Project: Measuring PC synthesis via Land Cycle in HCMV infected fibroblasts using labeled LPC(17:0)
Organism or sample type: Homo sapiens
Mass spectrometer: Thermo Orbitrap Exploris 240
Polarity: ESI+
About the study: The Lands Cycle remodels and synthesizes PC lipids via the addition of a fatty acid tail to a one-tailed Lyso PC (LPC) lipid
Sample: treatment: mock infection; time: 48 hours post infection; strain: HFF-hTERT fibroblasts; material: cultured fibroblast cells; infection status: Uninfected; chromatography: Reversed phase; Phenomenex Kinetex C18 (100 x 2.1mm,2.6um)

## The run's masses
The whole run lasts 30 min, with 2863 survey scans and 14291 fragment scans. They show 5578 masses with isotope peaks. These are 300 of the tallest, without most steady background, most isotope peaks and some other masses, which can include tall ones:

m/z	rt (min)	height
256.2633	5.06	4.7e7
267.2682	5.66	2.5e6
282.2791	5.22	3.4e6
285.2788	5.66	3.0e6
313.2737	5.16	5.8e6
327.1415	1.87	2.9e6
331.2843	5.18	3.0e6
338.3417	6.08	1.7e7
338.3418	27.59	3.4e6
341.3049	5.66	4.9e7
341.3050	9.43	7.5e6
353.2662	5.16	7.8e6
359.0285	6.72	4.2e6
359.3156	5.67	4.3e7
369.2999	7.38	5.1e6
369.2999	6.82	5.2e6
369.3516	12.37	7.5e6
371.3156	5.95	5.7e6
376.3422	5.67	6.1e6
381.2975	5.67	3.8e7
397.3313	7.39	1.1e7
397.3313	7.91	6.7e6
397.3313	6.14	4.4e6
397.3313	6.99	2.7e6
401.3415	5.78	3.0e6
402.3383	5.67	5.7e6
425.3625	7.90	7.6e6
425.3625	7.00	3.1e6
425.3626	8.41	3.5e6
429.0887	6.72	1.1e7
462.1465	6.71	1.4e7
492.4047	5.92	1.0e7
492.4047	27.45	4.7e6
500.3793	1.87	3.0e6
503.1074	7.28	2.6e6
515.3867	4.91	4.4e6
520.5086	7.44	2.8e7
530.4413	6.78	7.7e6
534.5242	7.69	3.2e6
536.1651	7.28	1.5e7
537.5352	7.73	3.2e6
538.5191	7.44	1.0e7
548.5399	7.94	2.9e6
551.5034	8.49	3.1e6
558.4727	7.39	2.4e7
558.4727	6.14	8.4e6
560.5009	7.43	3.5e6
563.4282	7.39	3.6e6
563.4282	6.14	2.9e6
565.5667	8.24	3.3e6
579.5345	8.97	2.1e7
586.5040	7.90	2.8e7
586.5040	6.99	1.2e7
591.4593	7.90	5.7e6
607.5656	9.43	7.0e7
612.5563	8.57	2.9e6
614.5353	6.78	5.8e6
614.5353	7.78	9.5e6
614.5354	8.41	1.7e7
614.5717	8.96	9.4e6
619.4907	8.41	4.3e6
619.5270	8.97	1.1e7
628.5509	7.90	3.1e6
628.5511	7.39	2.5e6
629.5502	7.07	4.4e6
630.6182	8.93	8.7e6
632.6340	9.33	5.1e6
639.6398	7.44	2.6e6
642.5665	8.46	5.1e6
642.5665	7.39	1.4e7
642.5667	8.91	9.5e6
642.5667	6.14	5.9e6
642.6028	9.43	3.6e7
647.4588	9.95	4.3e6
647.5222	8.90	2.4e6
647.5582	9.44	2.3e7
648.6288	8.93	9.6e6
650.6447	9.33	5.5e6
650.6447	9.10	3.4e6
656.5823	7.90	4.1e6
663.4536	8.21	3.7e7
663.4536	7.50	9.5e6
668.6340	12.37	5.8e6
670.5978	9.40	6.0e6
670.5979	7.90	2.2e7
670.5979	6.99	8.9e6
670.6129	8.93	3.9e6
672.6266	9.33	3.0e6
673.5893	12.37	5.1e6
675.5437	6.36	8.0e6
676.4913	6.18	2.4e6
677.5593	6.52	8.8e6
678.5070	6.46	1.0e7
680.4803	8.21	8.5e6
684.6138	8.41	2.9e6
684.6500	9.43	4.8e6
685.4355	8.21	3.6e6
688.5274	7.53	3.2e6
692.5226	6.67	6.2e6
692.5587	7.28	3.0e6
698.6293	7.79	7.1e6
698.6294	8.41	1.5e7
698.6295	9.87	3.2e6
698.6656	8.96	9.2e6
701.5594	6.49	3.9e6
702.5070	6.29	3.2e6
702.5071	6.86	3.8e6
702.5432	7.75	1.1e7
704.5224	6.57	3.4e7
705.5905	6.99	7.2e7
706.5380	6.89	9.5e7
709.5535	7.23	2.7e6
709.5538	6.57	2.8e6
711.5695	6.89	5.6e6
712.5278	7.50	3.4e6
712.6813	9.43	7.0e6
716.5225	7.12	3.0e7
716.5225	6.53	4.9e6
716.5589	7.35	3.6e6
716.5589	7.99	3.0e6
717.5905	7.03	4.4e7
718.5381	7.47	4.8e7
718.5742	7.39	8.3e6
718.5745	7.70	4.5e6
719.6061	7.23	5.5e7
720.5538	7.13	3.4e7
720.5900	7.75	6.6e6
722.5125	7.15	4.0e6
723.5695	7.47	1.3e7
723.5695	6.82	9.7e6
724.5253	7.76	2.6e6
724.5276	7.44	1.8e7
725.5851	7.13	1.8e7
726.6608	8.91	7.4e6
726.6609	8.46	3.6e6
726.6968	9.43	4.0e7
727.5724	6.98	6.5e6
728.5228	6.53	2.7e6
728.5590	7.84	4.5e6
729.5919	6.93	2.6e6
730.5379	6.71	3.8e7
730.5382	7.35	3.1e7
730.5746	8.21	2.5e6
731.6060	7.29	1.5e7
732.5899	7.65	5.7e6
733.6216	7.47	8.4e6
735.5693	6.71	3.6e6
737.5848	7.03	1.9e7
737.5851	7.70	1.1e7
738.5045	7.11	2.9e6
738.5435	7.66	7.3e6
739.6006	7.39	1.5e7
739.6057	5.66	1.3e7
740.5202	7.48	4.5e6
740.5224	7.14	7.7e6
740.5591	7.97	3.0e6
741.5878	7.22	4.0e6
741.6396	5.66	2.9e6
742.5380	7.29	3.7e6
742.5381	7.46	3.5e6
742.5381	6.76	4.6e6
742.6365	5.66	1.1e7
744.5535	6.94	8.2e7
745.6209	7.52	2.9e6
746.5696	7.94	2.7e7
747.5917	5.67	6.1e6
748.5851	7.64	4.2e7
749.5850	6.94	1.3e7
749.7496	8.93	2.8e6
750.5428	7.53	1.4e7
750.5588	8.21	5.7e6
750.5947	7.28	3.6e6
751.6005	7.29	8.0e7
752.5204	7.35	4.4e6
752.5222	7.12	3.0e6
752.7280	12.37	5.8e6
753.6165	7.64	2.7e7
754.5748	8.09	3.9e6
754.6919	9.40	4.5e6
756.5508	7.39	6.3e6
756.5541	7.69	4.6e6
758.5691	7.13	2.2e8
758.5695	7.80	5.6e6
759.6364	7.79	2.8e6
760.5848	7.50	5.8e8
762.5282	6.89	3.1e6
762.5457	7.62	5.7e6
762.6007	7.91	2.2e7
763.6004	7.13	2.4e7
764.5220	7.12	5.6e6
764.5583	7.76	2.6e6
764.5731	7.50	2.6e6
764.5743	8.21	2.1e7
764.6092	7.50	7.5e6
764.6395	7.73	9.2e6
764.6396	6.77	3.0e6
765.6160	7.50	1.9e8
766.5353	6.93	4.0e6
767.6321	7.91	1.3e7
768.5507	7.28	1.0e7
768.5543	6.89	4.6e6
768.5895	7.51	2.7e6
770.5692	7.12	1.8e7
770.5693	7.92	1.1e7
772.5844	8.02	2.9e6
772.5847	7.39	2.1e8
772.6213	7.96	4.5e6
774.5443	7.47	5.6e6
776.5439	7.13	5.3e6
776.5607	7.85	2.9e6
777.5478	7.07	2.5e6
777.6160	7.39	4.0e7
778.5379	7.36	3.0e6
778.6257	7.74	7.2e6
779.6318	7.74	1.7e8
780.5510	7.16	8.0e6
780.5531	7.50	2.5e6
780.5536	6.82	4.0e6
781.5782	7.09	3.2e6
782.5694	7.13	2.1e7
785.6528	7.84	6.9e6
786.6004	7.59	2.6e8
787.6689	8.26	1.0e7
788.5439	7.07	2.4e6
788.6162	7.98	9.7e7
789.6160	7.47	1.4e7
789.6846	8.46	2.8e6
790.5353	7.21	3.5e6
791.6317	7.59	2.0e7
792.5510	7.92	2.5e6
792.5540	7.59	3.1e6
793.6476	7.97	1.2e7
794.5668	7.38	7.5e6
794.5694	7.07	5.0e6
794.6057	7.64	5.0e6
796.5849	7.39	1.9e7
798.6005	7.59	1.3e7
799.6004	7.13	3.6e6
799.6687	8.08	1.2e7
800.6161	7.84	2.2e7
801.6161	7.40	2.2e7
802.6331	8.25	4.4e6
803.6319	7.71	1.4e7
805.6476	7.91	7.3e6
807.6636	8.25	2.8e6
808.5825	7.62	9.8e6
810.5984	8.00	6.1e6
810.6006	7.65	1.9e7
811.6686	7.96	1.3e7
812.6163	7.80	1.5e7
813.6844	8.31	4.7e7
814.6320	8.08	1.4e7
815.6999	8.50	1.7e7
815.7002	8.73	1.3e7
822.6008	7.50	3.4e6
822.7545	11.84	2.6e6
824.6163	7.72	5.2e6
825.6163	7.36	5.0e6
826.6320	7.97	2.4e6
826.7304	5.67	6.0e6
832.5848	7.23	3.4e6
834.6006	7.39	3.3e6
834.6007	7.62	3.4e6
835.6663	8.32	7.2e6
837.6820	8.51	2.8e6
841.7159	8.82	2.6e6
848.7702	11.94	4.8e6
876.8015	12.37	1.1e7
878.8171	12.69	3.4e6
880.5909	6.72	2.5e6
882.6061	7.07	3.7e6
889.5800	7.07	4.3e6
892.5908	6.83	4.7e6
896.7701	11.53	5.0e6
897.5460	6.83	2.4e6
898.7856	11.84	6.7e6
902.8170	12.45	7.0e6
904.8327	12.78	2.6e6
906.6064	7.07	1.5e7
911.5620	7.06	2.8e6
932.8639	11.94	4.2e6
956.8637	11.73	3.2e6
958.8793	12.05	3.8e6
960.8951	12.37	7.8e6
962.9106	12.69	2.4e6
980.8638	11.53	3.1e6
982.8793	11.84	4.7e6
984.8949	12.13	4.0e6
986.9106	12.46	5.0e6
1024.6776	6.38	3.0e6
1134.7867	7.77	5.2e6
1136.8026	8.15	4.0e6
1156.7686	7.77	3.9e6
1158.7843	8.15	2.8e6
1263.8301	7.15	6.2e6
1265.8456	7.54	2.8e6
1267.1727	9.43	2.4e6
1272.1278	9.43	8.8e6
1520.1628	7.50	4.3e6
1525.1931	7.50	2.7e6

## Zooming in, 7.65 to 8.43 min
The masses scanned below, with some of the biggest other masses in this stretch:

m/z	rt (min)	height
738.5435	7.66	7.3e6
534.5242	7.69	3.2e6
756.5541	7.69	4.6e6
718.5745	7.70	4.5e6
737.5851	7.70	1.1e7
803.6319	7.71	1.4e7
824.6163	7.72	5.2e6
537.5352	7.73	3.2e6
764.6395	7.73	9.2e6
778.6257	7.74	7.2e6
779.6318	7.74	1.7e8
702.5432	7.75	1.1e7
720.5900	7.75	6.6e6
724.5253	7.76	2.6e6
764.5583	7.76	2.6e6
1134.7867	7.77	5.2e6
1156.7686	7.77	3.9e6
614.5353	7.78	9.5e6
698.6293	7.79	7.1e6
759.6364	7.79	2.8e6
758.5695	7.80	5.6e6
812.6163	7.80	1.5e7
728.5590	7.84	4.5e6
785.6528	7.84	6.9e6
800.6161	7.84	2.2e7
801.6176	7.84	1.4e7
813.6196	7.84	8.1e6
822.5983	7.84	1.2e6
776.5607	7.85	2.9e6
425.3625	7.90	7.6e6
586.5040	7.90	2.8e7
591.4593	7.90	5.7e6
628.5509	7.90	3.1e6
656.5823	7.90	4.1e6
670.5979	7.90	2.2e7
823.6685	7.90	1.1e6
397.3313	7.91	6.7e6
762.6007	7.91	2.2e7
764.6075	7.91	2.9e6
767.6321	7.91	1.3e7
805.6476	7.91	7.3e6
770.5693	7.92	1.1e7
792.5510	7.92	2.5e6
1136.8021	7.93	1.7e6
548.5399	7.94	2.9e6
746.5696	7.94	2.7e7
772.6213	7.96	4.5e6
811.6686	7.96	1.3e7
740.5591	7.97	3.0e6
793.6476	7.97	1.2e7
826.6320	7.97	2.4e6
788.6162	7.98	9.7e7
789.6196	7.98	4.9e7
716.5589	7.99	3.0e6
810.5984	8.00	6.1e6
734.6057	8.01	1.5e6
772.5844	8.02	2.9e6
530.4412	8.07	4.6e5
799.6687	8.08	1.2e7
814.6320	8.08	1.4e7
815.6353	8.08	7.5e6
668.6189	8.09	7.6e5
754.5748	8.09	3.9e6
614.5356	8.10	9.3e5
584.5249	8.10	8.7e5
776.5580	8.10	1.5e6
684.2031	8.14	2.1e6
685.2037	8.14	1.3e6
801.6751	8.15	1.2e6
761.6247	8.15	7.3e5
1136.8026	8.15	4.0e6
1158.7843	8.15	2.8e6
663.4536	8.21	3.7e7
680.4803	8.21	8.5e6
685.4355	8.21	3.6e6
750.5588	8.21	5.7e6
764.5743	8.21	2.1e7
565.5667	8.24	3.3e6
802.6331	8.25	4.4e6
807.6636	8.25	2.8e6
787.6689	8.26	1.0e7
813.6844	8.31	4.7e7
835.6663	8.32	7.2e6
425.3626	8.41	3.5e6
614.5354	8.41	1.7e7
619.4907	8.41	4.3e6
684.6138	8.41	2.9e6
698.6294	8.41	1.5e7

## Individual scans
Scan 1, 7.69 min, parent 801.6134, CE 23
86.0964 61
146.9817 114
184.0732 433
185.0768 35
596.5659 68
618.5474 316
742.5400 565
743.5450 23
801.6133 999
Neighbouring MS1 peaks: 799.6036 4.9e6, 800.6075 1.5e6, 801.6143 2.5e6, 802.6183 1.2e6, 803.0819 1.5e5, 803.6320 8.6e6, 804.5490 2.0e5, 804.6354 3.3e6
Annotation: Neutral losses: C3H9N to 742.5400. No formula scored well. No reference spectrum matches.

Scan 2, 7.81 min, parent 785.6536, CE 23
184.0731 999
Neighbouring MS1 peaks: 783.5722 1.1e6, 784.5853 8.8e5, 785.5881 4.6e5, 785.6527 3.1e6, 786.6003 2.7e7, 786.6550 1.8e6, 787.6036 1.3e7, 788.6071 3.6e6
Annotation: Likely the lipid SM 40:2;O2 (C45H89N2O6P, [M+H]+). This scan alone may not settle the call.
Assigned peaks:
  m/z 184.0731 C5H15NO4P+

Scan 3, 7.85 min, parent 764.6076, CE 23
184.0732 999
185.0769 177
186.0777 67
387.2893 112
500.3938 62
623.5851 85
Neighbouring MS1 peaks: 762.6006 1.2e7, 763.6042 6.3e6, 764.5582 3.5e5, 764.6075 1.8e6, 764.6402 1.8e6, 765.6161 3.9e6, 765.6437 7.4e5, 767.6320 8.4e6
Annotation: Best ion formula, uncertain: C42H85NO8P+. The selected precursor is its M+2 isotope peak. The spectrum may be mixed.

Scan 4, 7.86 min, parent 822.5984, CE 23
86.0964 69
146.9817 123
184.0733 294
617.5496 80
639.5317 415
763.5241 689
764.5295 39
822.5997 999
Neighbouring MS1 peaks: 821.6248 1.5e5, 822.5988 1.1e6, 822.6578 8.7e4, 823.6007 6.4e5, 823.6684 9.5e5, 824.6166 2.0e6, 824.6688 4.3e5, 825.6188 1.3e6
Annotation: Best ion formula, uncertain: C45H86NNaO8P+.
Assigned peaks:
  m/z 822.5997 C45H86NNaO8P+ (precursor)
  m/z 763.5241 C42H77NaO8P+ loss of C3H9N
  m/z 617.5496 C40H73O4+
  m/z 146.9817 C2H5NaO4P+
  m/z 86.0964 C5H12N+

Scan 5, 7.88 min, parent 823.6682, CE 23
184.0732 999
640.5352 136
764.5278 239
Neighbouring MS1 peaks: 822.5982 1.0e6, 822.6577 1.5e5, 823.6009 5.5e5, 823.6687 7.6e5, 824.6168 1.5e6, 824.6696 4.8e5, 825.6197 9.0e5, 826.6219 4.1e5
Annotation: C48H92N2O6P+; most likely C48H91N2O6P as [M+H]+. No structure assigned. Likely class: Sphingolipids.
Assigned peaks:
  m/z 184.0732 C5H15NO4P+

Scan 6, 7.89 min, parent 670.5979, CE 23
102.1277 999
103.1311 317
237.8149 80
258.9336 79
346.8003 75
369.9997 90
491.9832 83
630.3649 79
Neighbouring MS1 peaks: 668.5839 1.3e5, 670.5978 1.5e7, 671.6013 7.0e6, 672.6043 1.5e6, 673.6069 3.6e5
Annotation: Best ion formula, uncertain: C40H80NO6+. This scan alone may not settle the call.
Assigned peaks:
  m/z 102.1277 C6H16N+

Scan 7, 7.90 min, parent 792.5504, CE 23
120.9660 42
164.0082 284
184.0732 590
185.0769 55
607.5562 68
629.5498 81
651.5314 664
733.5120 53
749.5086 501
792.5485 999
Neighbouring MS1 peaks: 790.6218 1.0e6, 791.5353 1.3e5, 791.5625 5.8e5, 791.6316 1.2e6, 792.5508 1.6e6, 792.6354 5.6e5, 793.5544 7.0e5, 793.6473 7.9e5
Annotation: Best ion formula, uncertain: C43H80NNaO8P+. Likely class: Glycerophospholipids.
Assigned peaks:
  m/z 792.5485 C43H80NNaO8P+ (precursor)
  m/z 749.5086 C41H75NaO8P+ loss of C2H5N
  m/z 733.5120 C41H75NaO7P+ loss of C2H5NO
  m/z 651.5314 C41H72NaO4+
  m/z 629.5498 C41H73O4+
  m/z 164.0082 C2H8NNaO4P+

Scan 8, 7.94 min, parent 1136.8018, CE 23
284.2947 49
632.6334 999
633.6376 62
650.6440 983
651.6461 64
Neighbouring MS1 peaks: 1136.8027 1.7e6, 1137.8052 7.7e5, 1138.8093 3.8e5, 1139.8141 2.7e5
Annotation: [M+H]+ of C60H113NO18; a weak lead is iGb3Cer d18:0/24:1, CCCCCCCCC=CCCCCCCCCCCCCCC(=O)NC(COC1OC(CO)C(OC2OC(CO)C(O)C(OC3OC(CO)C(O)C(O)C3O)C2O)C(O)C1O)C(O)CCCCCCCCCCCCCCC or something close to it. Likely class: Sphingolipids.
Structure candidates for C60H113NO18 [M+H]+, most likely first:
  iGb3Cer d18:0/24:1, CCCCCCCCC=CCCCCCCCCCCCCCC(=O)NC(COC1OC(CO)C(OC2OC(CO)C(O)C(OC3OC(CO)C(O)C(O)C3O)C2O)C(O)C1O)C(O)CCCCCCCCCCCCCCC: 0.35
  Gb3Cer d18:0/24:1, CCCCCCCCC=CCCCCCCCCCCCCCC(=O)NC(COC1OC(CO)C(OC2OC(CO)C(OC3OC(CO)C(O)C(O)C3O)C(O)C2O)C(O)C1O)C(O)CCCCCCCCCCCCCCC: 0.32
  something else: 0.33
Assigned peaks:
  m/z 650.6440 C42H84NO3+
  m/z 632.6334 C42H82NO2+
  m/z 284.2947 C18H38NO+

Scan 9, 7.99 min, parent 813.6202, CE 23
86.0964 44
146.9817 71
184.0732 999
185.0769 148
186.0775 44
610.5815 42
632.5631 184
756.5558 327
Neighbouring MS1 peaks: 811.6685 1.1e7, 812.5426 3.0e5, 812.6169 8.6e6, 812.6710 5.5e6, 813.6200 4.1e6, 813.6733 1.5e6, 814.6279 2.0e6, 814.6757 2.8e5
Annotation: [M+H]+ of PC 38:3, C46H86NO8P. The selected precursor is its M+1 isotope peak.

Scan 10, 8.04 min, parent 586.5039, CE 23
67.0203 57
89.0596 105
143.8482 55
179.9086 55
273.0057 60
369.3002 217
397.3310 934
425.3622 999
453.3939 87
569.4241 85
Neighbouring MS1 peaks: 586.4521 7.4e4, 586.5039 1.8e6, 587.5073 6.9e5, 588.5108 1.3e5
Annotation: C34H68NO6+; most likely C34H64O6 as [M+NH4]+. No structure assigned. Likely class: Glycerolipids.
Assigned peaks:
  m/z 453.3939 C28H53O4+
  m/z 425.3622 C26H49O4+
  m/z 397.3310 C24H45O4+
  m/z 369.3002 C22H41O4+

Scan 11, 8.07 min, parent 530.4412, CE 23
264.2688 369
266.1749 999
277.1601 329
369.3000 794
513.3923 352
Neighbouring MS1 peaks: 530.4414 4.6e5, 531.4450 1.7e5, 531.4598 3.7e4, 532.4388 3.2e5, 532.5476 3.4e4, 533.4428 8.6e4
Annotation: The ion is C30H60NO6+.
Assigned peaks:
  m/z 369.3000 C22H41O4+
  m/z 266.1749 C15H24NO3+
  m/z 264.2688 C18H34N+

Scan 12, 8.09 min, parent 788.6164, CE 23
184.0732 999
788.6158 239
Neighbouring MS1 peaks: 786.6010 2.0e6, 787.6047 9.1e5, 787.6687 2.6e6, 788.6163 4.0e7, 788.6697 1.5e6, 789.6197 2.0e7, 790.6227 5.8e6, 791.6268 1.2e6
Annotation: Likely the lipid PC 36:1 (C44H86NO8P, [M+H]+). This scan alone may not settle the call.
Assigned peaks:
  m/z 788.6158 C44H87NO8P+ (precursor)
  m/z 184.0732 C5H15NO4P+

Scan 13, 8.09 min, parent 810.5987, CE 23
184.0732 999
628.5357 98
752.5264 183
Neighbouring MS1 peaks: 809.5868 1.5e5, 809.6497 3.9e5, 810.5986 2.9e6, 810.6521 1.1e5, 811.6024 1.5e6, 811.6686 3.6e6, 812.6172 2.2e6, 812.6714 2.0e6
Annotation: Appears at about the same time as scan 12, and the two masses fit one molecule, C44H86NO8P, as [M+H]+ there and [M+Na]+ here. That would make the ion C44H86NNaO8P+.

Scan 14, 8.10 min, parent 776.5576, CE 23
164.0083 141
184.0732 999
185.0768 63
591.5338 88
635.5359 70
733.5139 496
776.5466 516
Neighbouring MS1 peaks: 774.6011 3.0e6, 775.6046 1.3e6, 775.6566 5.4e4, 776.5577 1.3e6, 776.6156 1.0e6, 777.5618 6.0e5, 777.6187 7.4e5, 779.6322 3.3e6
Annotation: The ion is C43H80NNaO7P+. Likely class: Glycerophospholipids. This ion alone may not settle the call.
Assigned peaks:
  m/z 733.5139 C41H75NaO7P+ loss of C2H5N
  m/z 635.5359 C41H72NaO3+
  m/z 591.5338 C38H71O4+
  m/z 164.0083 C2H8NNaO4P+

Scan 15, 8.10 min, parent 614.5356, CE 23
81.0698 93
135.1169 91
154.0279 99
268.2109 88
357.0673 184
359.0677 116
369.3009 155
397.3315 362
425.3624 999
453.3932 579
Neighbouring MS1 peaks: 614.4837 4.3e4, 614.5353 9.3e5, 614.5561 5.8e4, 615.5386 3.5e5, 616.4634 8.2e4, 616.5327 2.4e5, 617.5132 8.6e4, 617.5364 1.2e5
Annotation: C36H72NO6+; most likely C36H68O6 as [M+NH4]+. No structure assigned. Likely class: Glycerolipids.
Assigned peaks:
  m/z 453.3932 C28H53O4+
  m/z 425.3624 C26H49O4+
  m/z 397.3315 C24H45O4+
  m/z 135.1169 C10H15+
  m/z 81.0698 C6H9+

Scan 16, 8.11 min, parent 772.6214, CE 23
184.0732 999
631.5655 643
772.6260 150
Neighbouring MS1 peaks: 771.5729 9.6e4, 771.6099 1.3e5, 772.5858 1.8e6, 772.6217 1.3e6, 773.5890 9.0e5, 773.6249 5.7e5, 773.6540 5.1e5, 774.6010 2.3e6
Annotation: [M+H]+ of PC O-36:2, C44H86NO7P.
Assigned peaks:
  m/z 772.6260 C44H87NO7P+ (precursor)
  m/z 631.5655 C41H75O4+
  m/z 184.0732 C5H15NO4P+

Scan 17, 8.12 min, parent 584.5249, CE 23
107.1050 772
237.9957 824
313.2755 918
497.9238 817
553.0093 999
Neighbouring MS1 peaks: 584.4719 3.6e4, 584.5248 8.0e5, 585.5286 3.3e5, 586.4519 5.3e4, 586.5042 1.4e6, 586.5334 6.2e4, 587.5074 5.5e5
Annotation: Best ion formula, uncertain: C35H70NO5+. Much of the strong signal is not assigned to this ion.

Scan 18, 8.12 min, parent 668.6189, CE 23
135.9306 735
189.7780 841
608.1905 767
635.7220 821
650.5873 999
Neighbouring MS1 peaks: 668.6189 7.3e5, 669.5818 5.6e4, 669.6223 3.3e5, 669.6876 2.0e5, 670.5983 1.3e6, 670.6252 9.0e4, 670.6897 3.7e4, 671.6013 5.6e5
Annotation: Best ion formula, uncertain: C41H82NO5+. Much of the strong signal is not assigned to this ion.

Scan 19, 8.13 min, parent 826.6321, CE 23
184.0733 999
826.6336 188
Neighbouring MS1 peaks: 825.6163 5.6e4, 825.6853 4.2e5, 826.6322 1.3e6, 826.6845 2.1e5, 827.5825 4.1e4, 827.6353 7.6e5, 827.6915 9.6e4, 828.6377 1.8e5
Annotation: C47H89NO8P+; most likely C47H88NO8P as [M+H]+. No structure assigned. Likely class: Glycerophospholipids.
Assigned peaks:
  m/z 826.6336 C47H89NO8P+ (precursor)
  m/z 184.0733 C5H15NO4P+

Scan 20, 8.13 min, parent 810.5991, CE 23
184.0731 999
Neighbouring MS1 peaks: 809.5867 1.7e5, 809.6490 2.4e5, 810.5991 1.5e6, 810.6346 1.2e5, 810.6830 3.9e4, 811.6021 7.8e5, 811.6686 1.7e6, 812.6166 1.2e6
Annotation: Appears at about the same time as scan 12, and the two masses fit one molecule, C44H86NO8P, as [M+H]+ there and [M+Na]+ here. From this scan alone: C46H85NO8P+; most likely C46H84NO8P as [M+H]+. No structure assigned. Likely class: Glycerophospholipids.
Assigned peaks:
  m/z 184.0731 C5H15NO4P+

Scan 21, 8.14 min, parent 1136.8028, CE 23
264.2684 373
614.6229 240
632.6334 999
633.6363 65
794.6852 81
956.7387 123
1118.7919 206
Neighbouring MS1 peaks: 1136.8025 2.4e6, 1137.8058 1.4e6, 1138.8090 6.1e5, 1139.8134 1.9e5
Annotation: C60H114NO18+; most likely C60H113NO18 as [M+H]+. No structure assigned. Likely class: Sphingolipids.
Structure candidates for C60H113NO18 [M+H]+, most likely first:
  CCCCCCCCCCCCCC=CC(O)C(COC1OC(CO)C(OC2OC(CO)C(OC3OC(CO)C(O)C(O)C3O)C(O)C2O)C(O)C1O)NC(=O)CCCCCCCCCCCCCCCCCCCCCCC: 0.22
  CCCCCCCCCCCCCC=CC(O)C(COC1OC(CO)C(O)C(OC2OC(CO)C(O)C(O)C2O)C1OC1OC(CO)C(O)C(O)C1O)NC(=O)CCCCCCCCCCCCCCCCCCCCCCC: 0.11
  CCCCCCCCCCCCCC=CC(O)C(COC1OC(COC2OC(CO)C(OC3OC(CO)C(O)C(O)C3O)C(O)C2O)C(O)C(O)C1O)NC(=O)CCCCCCCCCCCCCCCCCCCCCCC: 0.09
  iGb3Cer d18:1/24:0, CCCCCCCCCCCCCC=CC(O)C(COC1OC(CO)C(OC2OC(CO)C(O)C(OC3OC(CO)C(O)C(O)C3O)C2O)C(O)C1O)NC(=O)CCCCCCCCCCCCCCCCCCCCCCC: 0.08
  something else: 0.50
Assigned peaks:
  m/z 1118.7919 C60H112NO17+ loss of H2O
  m/z 956.7387 C54H102NO12+
  m/z 794.6852 C48H92NO7+
  m/z 632.6334 C42H82NO2+
  m/z 264.2684 C18H34N+

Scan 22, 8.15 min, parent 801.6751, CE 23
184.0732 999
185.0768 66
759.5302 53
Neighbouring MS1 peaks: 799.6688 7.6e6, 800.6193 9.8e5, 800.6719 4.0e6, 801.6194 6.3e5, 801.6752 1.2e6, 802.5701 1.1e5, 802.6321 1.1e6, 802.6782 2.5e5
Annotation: Likely the lipid SM 41:2;O2 (C46H91N2O6P, [M+H]+). The selected precursor is its M+2 isotope peak.

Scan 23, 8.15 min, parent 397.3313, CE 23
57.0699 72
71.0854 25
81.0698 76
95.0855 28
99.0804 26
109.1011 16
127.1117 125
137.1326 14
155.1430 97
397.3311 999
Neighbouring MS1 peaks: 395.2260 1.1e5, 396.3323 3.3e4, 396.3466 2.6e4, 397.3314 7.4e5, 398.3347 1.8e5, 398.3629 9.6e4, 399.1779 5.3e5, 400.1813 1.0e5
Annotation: Elutes with scan 10, whose fragments include this mass, so it may be a piece formed before the scan. From this scan alone: The ion is C24H45O4+. Likely class: Fatty Acyls. Possibly formed in the source.
Assigned peaks:
  m/z 397.3311 C24H45O4+ (precursor)
  m/z 155.1430 C10H19O+
  m/z 137.1326 C10H17+
  m/z 127.1117 C8H15O+
  m/z 109.1011 C8H13+
  m/z 99.0804 C6H11O+
  m/z 95.0855 C7H11+
  m/z 81.0698 C6H9+
  m/z 71.0854 C5H11+
  m/z 57.0699 C4H9+

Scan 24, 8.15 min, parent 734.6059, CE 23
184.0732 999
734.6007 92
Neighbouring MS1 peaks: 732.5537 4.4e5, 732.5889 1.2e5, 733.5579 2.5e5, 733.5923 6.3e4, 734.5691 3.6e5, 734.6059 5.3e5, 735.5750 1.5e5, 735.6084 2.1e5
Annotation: C41H85NO7P+; most likely C41H84NO7P as [M+H]+. No structure assigned. Likely class: Glycerophospholipids.
Assigned peaks:
  m/z 734.6007 C41H85NO7P+ (precursor)
  m/z 184.0732 C5H15NO4P+

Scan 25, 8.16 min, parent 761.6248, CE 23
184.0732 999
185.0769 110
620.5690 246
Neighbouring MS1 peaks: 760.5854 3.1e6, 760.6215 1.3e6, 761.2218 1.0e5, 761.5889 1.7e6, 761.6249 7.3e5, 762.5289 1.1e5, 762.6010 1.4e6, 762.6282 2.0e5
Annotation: Likely the lipid PC O-35:1 (C43H86NO7P, [M+H]+). The selected precursor is its M+1 isotope peak. The spectrum may be mixed.

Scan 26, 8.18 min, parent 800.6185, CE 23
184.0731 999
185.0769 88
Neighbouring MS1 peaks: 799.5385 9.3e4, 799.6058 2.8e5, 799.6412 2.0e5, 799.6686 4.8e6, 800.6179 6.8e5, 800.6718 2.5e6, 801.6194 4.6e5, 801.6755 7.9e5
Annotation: C45H87NO8P+; most likely C45H86NO8P as [M+H]+. No structure assigned. Likely class: Glycerophospholipids.
Assigned peaks:
  m/z 184.0731 C5H15NO4P+

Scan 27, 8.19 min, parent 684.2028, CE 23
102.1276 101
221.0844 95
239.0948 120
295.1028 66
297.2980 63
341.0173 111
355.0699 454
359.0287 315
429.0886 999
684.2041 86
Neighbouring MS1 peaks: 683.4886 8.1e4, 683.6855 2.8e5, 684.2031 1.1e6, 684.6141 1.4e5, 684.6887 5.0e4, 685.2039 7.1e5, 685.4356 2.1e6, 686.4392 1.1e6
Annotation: Likely siloxane background ion.

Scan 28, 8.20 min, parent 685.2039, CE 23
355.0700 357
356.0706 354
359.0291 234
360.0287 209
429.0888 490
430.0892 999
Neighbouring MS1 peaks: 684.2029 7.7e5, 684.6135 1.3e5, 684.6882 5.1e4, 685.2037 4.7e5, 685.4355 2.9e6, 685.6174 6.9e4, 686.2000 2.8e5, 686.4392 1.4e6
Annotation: Likely siloxane background ion. The spectrum may be mixed.

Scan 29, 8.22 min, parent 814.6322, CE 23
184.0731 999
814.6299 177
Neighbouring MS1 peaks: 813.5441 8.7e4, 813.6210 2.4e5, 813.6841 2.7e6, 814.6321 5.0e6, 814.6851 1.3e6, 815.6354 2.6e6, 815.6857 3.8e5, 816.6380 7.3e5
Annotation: C46H89NO8P+; most likely C46H88NO8P as [M+H]+. No structure assigned. Likely class: Glycerophospholipids.
Assigned peaks:
  m/z 814.6299 C46H89NO8P+ (precursor)
  m/z 184.0731 C5H15NO4P+

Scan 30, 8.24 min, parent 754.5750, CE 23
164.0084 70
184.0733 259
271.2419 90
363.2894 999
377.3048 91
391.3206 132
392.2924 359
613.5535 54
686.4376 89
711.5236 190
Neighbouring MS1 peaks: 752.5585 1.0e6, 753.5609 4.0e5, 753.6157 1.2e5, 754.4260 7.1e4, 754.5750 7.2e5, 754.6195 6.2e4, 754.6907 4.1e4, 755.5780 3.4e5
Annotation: The ion is C43H81NO7P+. Likely class: Glycerophospholipids.
Assigned peaks:
  m/z 613.5535 C41H73O3+
  m/z 392.2924 C20H43NO4P+
  m/z 391.3206 C25H43O3+
  m/z 377.3048 C24H41O3+
  m/z 363.2894 C23H39O3+
  m/z 271.2419 C20H31+
  m/z 184.0733 C5H15NO4P+

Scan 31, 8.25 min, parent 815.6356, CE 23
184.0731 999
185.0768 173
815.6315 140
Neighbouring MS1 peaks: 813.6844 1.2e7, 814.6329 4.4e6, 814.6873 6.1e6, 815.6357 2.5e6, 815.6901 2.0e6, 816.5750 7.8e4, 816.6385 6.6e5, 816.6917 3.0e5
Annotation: [M+H]+ of PC 38:2, C46H88NO8P. The selected precursor is its M+1 isotope peak.

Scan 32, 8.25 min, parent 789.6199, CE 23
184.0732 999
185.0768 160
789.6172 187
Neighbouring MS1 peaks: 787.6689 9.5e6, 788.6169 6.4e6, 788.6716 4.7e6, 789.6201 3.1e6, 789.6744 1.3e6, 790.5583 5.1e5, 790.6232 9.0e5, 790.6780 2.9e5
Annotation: Likely the lipid PC 36:1 (C44H86NO8P, [M+H]+). The selected precursor is its M+1 isotope peak.

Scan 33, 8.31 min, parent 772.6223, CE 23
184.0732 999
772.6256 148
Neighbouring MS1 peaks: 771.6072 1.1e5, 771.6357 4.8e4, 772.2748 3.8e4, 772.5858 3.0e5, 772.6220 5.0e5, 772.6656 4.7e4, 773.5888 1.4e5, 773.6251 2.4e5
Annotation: Level 3: PC O-36:2 | C44H86NO7P | [M+H]+. Only the total of carbons and double bonds is known.
Assigned peaks:
  m/z 772.6256 C44H87NO7P+ (precursor)
  m/z 184.0732 C5H15NO4P+

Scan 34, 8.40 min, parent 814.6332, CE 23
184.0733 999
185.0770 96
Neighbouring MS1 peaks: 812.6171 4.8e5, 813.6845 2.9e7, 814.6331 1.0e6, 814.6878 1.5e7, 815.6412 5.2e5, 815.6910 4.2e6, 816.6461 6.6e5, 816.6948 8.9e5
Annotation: C46H89NO8P+; most likely C46H88NO8P as [M+H]+. No structure assigned. Likely class: Glycerophospholipids. This scan alone may not settle the call. The spectrum may be mixed.
Assigned peaks:
  m/z 184.0733 C5H15NO4P+

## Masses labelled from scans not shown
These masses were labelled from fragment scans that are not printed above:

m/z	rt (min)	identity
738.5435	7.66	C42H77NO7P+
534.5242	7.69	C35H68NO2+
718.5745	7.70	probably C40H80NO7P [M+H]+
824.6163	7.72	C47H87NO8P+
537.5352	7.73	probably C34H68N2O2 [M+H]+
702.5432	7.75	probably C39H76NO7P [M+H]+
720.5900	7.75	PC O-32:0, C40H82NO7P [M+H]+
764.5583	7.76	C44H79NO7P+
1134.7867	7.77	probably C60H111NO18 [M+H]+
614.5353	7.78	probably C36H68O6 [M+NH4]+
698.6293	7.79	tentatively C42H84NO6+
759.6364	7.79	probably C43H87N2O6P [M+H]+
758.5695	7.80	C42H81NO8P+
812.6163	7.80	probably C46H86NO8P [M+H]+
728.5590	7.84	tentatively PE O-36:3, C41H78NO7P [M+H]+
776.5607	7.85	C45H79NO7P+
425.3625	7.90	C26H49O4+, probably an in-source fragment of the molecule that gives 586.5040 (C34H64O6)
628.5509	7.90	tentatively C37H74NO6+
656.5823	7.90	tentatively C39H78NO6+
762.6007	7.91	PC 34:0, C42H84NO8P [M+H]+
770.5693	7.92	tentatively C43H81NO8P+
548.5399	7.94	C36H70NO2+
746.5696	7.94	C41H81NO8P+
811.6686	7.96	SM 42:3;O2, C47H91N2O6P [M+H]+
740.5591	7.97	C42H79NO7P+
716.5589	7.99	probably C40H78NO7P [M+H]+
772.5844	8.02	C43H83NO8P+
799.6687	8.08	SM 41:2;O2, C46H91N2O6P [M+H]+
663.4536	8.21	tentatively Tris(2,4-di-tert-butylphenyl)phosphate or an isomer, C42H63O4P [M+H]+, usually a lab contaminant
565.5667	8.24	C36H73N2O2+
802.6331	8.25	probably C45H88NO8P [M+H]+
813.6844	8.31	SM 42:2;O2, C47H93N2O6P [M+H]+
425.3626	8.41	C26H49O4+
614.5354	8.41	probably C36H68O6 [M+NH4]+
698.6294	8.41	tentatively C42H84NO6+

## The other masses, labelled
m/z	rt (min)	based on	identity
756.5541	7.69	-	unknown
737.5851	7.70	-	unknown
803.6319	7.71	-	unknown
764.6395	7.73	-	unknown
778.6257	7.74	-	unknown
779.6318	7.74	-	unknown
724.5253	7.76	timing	probably [M+Na]+ of the molecule that gives 702.5432 (C39H76NO7P)
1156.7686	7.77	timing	probably [M+Na]+ of the molecule that gives 1134.7867 (C60H111NO18)
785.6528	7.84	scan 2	likely SM 40:2;O2, C45H89N2O6P [M+H]+
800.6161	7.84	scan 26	probably C45H86NO8P [M+H]+
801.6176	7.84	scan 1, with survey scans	probably an isotope peak of 800.6161
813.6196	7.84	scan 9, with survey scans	probably an isotope peak of 812.6163
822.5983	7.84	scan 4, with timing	probably [M+Na]+ of the molecule that gives 800.6161 (C45H86NO8P)
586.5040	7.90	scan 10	probably C34H64O6 [M+NH4]+
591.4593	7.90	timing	probably [M+Na]+ of the molecule that gives 586.5040 (C34H64O6)
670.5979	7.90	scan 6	tentatively C40H80NO6+
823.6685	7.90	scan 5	probably C48H91N2O6P [M+H]+
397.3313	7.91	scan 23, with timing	C24H45O4+, probably an in-source fragment of the molecule that gives 586.5040 (C34H64O6)
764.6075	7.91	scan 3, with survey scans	probably an isotope peak of 762.6007
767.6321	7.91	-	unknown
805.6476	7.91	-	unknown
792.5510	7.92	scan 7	tentatively C43H80NNaO8P+
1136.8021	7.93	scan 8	tentatively iGb3Cer d18:0/24:1 or an isomer, C60H113NO18 [M+H]+
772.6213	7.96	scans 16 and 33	PC O-36:2, C44H86NO7P [M+H]+
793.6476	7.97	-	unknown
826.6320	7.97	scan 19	probably C47H88NO8P [M+H]+
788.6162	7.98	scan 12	likely PC 36:1, C44H86NO8P [M+H]+
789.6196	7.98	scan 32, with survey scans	probably an isotope peak of 788.6162
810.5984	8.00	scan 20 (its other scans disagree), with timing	probably C46H84NO8P [M+H]+, though it may just be [M+Na]+ of the molecule that gives 788.6162 (likely PC 36:1)
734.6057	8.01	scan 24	probably C41H84NO7P [M+H]+
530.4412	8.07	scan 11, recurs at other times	C30H60NO6+ (perhaps background, or a peak's tail)
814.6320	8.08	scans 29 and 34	probably C46H88NO8P [M+H]+
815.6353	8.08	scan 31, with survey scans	probably an isotope peak of 814.6320
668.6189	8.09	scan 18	tentatively C41H82NO5+ (the spectrum may be mixed)
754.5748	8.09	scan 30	C43H81NO7P+
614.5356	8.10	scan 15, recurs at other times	probably C36H68O6 [M+NH4]+ (perhaps background, or a peak's tail)
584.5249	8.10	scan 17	tentatively C35H70NO5+ (the spectrum may be mixed)
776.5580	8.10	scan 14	probably C43H80NNaO7P+
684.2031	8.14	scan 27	probably a siloxane background ion
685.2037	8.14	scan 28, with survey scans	probably an isotope peak of 684.2031
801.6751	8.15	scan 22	perhaps an isotope peak of C46H92N2O6P+
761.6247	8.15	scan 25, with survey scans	probably an isotope peak of 760.6212
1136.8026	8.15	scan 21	probably C60H113NO18 [M+H]+
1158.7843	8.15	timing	probably [M+Na]+ of the molecule that gives 1136.8026 (C60H113NO18)
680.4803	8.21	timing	probably [M+NH4]+ of the molecule that gives 663.4536 (tentatively Tris(2,4-di-tert-butylphenyl)phosphate or an isomer), usually a lab contaminant
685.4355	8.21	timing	probably [M+Na]+ of the molecule that gives 663.4536 (tentatively Tris(2,4-di-tert-butylphenyl)phosphate or an isomer), usually a lab contaminant
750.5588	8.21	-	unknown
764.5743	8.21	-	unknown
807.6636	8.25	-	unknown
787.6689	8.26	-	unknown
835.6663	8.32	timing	probably [M+Na]+ of the molecule that gives 813.6844 (SM 42:2;O2)
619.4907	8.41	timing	probably [M+Na]+ of the molecule that gives 614.5354 (C36H68O6)
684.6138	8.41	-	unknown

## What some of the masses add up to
- At 7.75 min, 2 masses probably come from one molecule, C39H76NO7P: 702.5432 [M+H]+ and 724.5253 [M+Na]+.
- At 7.77 min, 2 masses probably come from one molecule, C60H111NO18: 1134.7867 [M+H]+ and 1156.7686 [M+Na]+.
- At 7.84 min, 2 masses probably come from one molecule, C45H86NO8P: 800.6161 [M+H]+ and 822.5983 [M+Na]+.
- At 7.90 min, 4 masses probably come from one molecule, C34H64O6: 586.5040 [M+NH4]+, 591.4593 [M+Na]+, 397.3313 fragment and 425.3625 fragment.
- At 8.15 min, 2 masses probably come from one molecule, C60H113NO18: 1136.8026 [M+H]+ and 1158.7843 [M+Na]+.
- At 8.21 min, 3 masses probably come from one molecule, tentatively Tris(2,4-di-tert-butylphenyl)phosphate or an isomer (C42H63O4P), usually a lab contaminant: 663.4536 [M+H]+, 685.4355 [M+Na]+ and 680.4803 [M+NH4]+.
- At 8.31 min, 2 masses probably come from one molecule, SM 42:2;O2 (C47H93N2O6P): 813.6844 [M+H]+ and 835.6663 [M+Na]+.
- At 8.41 min, 2 masses probably come from one molecule, C36H68O6: 614.5354 [M+NH4]+ and 619.4907 [M+Na]+.